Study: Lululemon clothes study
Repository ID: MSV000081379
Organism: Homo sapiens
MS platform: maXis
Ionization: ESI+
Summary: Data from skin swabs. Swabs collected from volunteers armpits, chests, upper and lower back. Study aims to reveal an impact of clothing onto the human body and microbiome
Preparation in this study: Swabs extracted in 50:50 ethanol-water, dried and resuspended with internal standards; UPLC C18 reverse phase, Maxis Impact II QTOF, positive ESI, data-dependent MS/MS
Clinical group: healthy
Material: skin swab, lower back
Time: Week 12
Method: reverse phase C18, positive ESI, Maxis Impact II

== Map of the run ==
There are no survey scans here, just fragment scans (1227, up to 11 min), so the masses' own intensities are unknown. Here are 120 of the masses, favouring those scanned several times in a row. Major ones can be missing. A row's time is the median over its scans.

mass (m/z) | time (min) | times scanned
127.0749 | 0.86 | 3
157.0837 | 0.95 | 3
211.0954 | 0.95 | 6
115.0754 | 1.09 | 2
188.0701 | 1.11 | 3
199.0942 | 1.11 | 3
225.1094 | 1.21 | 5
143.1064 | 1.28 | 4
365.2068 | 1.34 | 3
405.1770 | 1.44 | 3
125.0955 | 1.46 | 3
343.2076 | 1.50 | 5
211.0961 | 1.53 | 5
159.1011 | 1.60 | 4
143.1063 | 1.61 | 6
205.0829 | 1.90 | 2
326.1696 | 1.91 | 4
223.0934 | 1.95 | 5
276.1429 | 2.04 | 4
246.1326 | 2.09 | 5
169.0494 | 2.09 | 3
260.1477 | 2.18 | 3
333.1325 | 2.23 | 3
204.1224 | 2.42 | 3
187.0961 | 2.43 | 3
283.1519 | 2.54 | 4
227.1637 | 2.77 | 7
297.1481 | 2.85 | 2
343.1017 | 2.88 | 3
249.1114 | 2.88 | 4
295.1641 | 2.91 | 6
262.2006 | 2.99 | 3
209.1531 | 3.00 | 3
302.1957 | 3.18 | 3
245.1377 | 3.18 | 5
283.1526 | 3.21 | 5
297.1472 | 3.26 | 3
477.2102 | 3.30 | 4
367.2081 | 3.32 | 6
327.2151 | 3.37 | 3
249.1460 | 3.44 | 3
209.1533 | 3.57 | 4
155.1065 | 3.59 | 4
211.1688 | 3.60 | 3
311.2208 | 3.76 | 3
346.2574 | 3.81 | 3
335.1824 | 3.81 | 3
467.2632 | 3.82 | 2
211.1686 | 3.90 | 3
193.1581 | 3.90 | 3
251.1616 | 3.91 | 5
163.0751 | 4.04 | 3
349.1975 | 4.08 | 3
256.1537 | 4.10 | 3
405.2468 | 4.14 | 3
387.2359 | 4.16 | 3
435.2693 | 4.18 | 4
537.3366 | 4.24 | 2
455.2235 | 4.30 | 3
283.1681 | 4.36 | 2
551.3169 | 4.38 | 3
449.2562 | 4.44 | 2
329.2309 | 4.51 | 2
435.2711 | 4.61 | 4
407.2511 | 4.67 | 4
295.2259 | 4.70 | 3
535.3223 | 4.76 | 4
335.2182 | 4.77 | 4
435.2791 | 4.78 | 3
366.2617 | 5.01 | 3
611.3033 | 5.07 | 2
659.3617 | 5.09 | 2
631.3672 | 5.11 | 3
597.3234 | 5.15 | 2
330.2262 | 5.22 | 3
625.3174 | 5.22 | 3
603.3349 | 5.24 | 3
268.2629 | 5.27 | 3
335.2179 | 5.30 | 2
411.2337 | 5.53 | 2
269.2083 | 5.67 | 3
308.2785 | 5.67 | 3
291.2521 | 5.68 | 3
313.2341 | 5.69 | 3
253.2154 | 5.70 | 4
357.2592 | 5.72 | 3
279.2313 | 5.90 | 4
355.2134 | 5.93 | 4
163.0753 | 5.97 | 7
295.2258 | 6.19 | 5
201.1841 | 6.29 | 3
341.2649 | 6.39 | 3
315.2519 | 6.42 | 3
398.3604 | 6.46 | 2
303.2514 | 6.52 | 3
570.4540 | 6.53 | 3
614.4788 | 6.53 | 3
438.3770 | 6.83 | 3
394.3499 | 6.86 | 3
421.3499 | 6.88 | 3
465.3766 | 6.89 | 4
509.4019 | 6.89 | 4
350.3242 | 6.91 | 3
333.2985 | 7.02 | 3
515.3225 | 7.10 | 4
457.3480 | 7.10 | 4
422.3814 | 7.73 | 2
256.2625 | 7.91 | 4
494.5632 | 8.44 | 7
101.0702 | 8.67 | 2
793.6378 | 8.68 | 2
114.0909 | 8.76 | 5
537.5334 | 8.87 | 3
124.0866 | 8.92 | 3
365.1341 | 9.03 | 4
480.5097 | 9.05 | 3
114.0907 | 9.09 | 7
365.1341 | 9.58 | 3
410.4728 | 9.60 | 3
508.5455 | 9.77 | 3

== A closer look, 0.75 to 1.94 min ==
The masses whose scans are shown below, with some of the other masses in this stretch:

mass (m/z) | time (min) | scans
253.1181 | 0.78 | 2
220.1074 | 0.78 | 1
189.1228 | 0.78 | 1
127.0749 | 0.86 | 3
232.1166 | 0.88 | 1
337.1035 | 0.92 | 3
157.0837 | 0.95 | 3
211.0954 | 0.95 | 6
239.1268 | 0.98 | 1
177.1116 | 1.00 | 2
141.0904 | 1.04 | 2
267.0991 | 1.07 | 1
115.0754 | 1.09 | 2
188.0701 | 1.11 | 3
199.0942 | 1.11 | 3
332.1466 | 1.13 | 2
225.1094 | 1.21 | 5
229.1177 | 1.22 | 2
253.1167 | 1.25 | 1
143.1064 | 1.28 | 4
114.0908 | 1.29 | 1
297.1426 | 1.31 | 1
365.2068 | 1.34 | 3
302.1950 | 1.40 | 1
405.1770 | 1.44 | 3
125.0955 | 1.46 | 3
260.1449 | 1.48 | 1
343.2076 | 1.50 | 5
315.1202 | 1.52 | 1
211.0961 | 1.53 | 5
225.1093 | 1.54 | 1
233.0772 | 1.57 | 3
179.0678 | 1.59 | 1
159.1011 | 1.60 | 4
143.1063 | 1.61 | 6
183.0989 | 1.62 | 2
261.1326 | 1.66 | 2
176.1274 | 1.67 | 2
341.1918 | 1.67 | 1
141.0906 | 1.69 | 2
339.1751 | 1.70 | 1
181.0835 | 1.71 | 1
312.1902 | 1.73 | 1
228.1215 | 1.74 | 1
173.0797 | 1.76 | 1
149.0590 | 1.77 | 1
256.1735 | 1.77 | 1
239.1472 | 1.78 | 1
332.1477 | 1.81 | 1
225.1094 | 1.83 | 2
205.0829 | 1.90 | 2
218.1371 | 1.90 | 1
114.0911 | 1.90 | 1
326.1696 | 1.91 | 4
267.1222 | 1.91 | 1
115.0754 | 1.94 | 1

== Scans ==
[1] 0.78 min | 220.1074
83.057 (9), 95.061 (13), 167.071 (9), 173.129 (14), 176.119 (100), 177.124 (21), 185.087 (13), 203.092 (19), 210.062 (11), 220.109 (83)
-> Mass differences fit CO2 to 176.119. Tentative composition C11H14N3O2+. This spectrum alone may not be enough to confirm it.

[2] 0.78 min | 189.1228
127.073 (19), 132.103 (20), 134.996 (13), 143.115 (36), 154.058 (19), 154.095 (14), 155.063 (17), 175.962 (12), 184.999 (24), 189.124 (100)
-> Tentative composition C8H17N2O3+.

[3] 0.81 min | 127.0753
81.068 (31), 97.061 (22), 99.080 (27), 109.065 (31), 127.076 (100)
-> Mass differences fit H2O to 109.065, CO to 99.080. C7H11O2+; most likely C7H10O2 as [M+H]+. No structure assigned.
Structure candidates for C7H10O2 [M+H]+, most likely first: 0.09 3-methyl-2-oxocyclopentane-1-carbaldehyde, CC1CCC(C=O)C1=O; 0.07 2-methyl-5-oxocyclopentane-1-carbaldehyde, CC1CCC(=O)C1C=O; 0.05 1-Cyclohexene-1-carboxylic acid, O=C(O)C1=CCCCC1; 0.79 none of these

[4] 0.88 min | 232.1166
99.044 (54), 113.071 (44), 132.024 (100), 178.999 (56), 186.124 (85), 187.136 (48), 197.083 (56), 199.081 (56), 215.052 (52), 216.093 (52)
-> Tentative composition C10H18NO5+. This scan alone may not settle the call. Some main peaks are unassigned, so the spectrum may be mixed.

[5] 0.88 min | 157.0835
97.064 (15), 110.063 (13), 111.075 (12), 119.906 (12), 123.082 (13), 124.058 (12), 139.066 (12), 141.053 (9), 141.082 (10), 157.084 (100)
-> Tentative composition C6H14NaO3+. This scan alone may not settle the call.

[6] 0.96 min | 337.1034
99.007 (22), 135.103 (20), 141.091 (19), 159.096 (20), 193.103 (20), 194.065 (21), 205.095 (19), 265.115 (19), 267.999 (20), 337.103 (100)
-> Tentative composition C18H18NaO5+. This ion alone may not settle the call.

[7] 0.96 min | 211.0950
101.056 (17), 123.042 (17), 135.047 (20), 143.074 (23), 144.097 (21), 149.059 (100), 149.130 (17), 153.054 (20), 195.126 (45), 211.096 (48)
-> Ion formula C11H15O4+; adduct and structure open. This scan alone may not settle the call. Some main peaks are unassigned, so the spectrum may be mixed.

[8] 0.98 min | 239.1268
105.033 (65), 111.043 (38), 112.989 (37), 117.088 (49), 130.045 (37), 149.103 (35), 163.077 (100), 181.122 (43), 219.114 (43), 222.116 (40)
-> Tentative composition C13H19O4+. This spectrum alone may not be enough to confirm it.

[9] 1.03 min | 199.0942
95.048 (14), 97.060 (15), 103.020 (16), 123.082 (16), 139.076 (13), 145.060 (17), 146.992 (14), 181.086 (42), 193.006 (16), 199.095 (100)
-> Tentative composition C10H15O4+. This scan alone may not settle the call.

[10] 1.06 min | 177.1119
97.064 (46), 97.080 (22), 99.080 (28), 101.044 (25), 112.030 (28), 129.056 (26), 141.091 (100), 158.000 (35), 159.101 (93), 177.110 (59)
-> Mass differences fit H2O to 159.101, 2 H2O to 141.091. Candidate ion formulas, none certain: C8H17O4+, score 0.92. The first would be C8H16O4 as [M+H]+.

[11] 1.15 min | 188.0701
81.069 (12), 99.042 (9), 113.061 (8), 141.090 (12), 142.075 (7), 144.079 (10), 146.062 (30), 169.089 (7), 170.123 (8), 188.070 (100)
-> Mass differences fit CO2 to 144.079. Tentative composition C11H10NO2+.

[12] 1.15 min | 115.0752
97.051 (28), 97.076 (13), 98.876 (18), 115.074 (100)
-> Tentative composition C6H11O2+.

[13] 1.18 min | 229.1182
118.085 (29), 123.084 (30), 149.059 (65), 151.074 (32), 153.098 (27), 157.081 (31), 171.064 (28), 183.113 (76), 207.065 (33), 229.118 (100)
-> Mass differences fit CH2O2 to 183.113. C10H17N2O4+; most likely C10H16N2O4 as [M+H]+. No structure assigned. This scan alone may not settle the call.
Structure candidates for C10H16N2O4 [M+H]+, most likely first: 0.35 Pyroglutamylvaline, CC(C)C(NC(=O)C1CCC(=O)N1)C(=O)O; 0.65 none of these

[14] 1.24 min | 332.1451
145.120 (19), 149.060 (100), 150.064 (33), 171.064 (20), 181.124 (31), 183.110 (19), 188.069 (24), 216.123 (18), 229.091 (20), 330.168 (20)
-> Tentative composition C18H22NO5+. This scan alone may not settle the call.

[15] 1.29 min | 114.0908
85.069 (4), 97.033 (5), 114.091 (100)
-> Ion formula C6H12NO+; adduct and structure open. This scan alone may not settle the call.

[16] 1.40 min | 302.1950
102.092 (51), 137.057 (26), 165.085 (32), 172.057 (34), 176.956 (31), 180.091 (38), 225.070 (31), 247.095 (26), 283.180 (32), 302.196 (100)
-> Ion formula C15H28NO5+; adduct and structure open. This scan alone may not settle the call. Some main peaks are unassigned, so the spectrum may be mixed.

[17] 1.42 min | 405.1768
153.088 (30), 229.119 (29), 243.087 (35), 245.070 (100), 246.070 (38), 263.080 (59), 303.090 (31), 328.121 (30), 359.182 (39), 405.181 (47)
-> Candidate ion formulas, none certain: C19H25N4O6+, score 0.14.

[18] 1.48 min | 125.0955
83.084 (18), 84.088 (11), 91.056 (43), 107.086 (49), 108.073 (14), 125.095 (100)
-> Mass differences fit H2O to 107.086, C2H2O to 83.084. C8H13O+; most likely C8H12O as [M+H]+. No structure assigned.

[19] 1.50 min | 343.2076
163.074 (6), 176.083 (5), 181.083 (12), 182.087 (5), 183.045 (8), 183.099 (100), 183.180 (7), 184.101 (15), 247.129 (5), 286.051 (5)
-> Ion formula C16H32NaO6+; adduct and structure open. This scan alone may not settle the call.

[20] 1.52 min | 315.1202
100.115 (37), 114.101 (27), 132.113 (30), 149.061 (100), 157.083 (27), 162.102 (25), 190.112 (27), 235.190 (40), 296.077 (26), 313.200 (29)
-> Tentative composition C18H19O5+. This scan alone may not settle the call. Some main peaks are unassigned, so the spectrum may be mixed.

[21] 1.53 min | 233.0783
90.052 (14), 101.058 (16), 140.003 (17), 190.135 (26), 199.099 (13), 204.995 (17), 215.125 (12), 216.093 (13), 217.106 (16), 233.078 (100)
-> Tentative composition C11H14NaO4+. This scan alone may not settle the call.

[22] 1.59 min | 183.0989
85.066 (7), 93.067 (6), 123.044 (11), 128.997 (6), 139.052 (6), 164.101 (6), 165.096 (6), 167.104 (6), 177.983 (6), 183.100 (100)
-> Tentative composition C8H16NaO3+. This scan alone may not settle the call.

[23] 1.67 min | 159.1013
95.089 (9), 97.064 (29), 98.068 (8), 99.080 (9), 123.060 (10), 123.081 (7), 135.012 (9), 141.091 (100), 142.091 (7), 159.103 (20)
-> Mass differences fit H2O to 141.091. C8H15O3+; most likely C8H14O3 as [M+H]+. No structure assigned. This scan alone may not settle the call.

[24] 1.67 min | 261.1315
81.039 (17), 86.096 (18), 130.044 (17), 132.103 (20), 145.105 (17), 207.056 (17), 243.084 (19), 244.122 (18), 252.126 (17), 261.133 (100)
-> Low-mass fragments fit 86.096 C5H12N+.

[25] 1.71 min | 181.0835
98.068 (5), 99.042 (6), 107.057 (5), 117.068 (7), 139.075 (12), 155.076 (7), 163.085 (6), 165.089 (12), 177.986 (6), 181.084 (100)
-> Mass differences fit CH2O2 + H2O to 117.068. Ion formula C8H14NaO3+; adduct and structure open. This ion alone may not settle the call.

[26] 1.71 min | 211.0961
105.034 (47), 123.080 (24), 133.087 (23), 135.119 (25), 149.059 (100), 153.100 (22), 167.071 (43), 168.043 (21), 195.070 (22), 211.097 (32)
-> Tentative composition C11H15O4+.

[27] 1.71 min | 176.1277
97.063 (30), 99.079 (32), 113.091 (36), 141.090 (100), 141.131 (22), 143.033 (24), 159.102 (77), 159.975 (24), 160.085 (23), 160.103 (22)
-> Elutes with scan 23, and together they fit one molecule, C8H14O3, as [M+H]+ there and [M+NH4]+ here. The ion is then C8H18NO3+.

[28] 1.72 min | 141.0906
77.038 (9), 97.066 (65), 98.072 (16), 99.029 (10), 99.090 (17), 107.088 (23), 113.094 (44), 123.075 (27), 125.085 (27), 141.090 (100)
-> Tentative composition C8H13O2+.

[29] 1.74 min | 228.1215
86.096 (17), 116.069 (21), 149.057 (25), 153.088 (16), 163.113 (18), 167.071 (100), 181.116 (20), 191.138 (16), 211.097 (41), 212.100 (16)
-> Mass differences fit NH3 to 211.097. Tentative composition C11H18NO4+.

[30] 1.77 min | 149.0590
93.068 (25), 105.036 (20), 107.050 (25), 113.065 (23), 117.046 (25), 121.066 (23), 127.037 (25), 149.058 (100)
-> Tentative composition C9H9O2+.

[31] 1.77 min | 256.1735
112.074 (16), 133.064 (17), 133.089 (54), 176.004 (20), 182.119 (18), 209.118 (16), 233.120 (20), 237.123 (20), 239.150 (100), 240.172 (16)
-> No confident match or formula.

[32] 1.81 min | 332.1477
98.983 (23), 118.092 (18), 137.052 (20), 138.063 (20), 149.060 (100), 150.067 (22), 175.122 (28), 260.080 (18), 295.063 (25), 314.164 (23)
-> Tentative composition C18H22NO5+. This scan alone may not settle the call. Some main peaks are unassigned, so the spectrum may be mixed.

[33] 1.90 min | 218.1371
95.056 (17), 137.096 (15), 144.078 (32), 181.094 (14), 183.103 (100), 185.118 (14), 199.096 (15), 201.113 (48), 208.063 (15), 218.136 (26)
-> Tentative composition C10H20NO4+.

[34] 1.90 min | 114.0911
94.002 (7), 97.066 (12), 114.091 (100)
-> Ion formula C6H12NO+; adduct and structure open. This scan alone may not settle the call.

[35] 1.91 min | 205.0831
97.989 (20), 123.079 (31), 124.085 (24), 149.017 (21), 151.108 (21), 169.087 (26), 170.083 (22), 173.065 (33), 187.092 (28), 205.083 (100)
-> Ion formula C10H14NaO3+; adduct and structure open. This ion alone may not settle the call.

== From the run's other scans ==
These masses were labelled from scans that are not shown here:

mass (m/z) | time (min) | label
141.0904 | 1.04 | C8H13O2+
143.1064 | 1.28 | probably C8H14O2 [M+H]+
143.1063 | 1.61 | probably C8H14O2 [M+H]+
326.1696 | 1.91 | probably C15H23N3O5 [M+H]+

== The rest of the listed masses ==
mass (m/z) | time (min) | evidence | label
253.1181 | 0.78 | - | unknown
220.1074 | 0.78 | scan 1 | tentatively C11H14N3O2+
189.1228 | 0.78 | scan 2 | tentatively C8H17N2O3+
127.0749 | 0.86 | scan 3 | probably C7H10O2 [M+H]+
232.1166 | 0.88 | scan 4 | tentatively C10H18NO5+ (the spectrum may be mixed)
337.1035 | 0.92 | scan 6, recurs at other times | tentatively C18H18NaO5+ (perhaps background, or a peak's tail)
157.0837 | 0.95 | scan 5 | tentatively C6H14NaO3+
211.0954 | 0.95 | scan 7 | probably C11H15O4+ (the spectrum may be mixed)
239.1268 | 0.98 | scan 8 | tentatively C13H19O4+
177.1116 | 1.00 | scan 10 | unknown
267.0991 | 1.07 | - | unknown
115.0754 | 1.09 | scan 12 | tentatively C6H11O2+
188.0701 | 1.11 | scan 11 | tentatively C11H10NO2+
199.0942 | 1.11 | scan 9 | tentatively C10H15O4+
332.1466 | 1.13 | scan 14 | tentatively C18H22NO5+
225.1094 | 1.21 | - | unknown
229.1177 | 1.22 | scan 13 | probably C10H16N2O4 [M+H]+
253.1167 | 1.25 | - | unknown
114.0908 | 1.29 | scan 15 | probably C6H12NO+
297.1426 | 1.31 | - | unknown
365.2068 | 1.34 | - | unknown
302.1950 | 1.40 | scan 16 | probably C15H28NO5+ (the spectrum may be mixed)
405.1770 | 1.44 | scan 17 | unknown
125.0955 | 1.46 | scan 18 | probably C8H12O [M+H]+
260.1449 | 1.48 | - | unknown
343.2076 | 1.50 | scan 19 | probably C16H32NaO6+
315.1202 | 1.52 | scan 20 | tentatively C18H19O5+ (the spectrum may be mixed)
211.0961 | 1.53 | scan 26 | tentatively C11H15O4+
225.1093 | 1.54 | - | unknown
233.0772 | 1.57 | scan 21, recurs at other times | tentatively C11H14NaO4+ (perhaps background, or a peak's tail)
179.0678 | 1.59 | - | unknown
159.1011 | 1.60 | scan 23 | probably C8H14O3 [M+H]+
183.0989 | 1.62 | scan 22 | tentatively C8H16NaO3+
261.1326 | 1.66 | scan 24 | unknown
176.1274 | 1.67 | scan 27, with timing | probably [M+NH4]+ of the molecule that gives 159.1011 (C8H14O3)
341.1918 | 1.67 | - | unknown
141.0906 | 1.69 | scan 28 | tentatively C8H13O2+
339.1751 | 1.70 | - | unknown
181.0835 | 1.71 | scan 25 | probably C8H14NaO3+
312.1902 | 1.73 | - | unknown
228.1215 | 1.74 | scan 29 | tentatively C11H18NO4+
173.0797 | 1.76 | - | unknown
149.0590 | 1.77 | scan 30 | tentatively C9H9O2+
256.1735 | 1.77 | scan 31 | unknown
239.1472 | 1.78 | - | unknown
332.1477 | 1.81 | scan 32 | tentatively C18H22NO5+ (the spectrum may be mixed)
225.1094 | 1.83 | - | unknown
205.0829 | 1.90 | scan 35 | probably C10H14NaO3+
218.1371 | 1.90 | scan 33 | tentatively C10H20NO4+
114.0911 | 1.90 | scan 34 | probably C6H12NO+
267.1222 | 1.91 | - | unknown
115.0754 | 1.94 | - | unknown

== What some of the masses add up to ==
- At 1.60 min, 2 masses probably come from one molecule, C8H14O3: 159.1011 [M+H]+ and 176.1274 [M+NH4]+.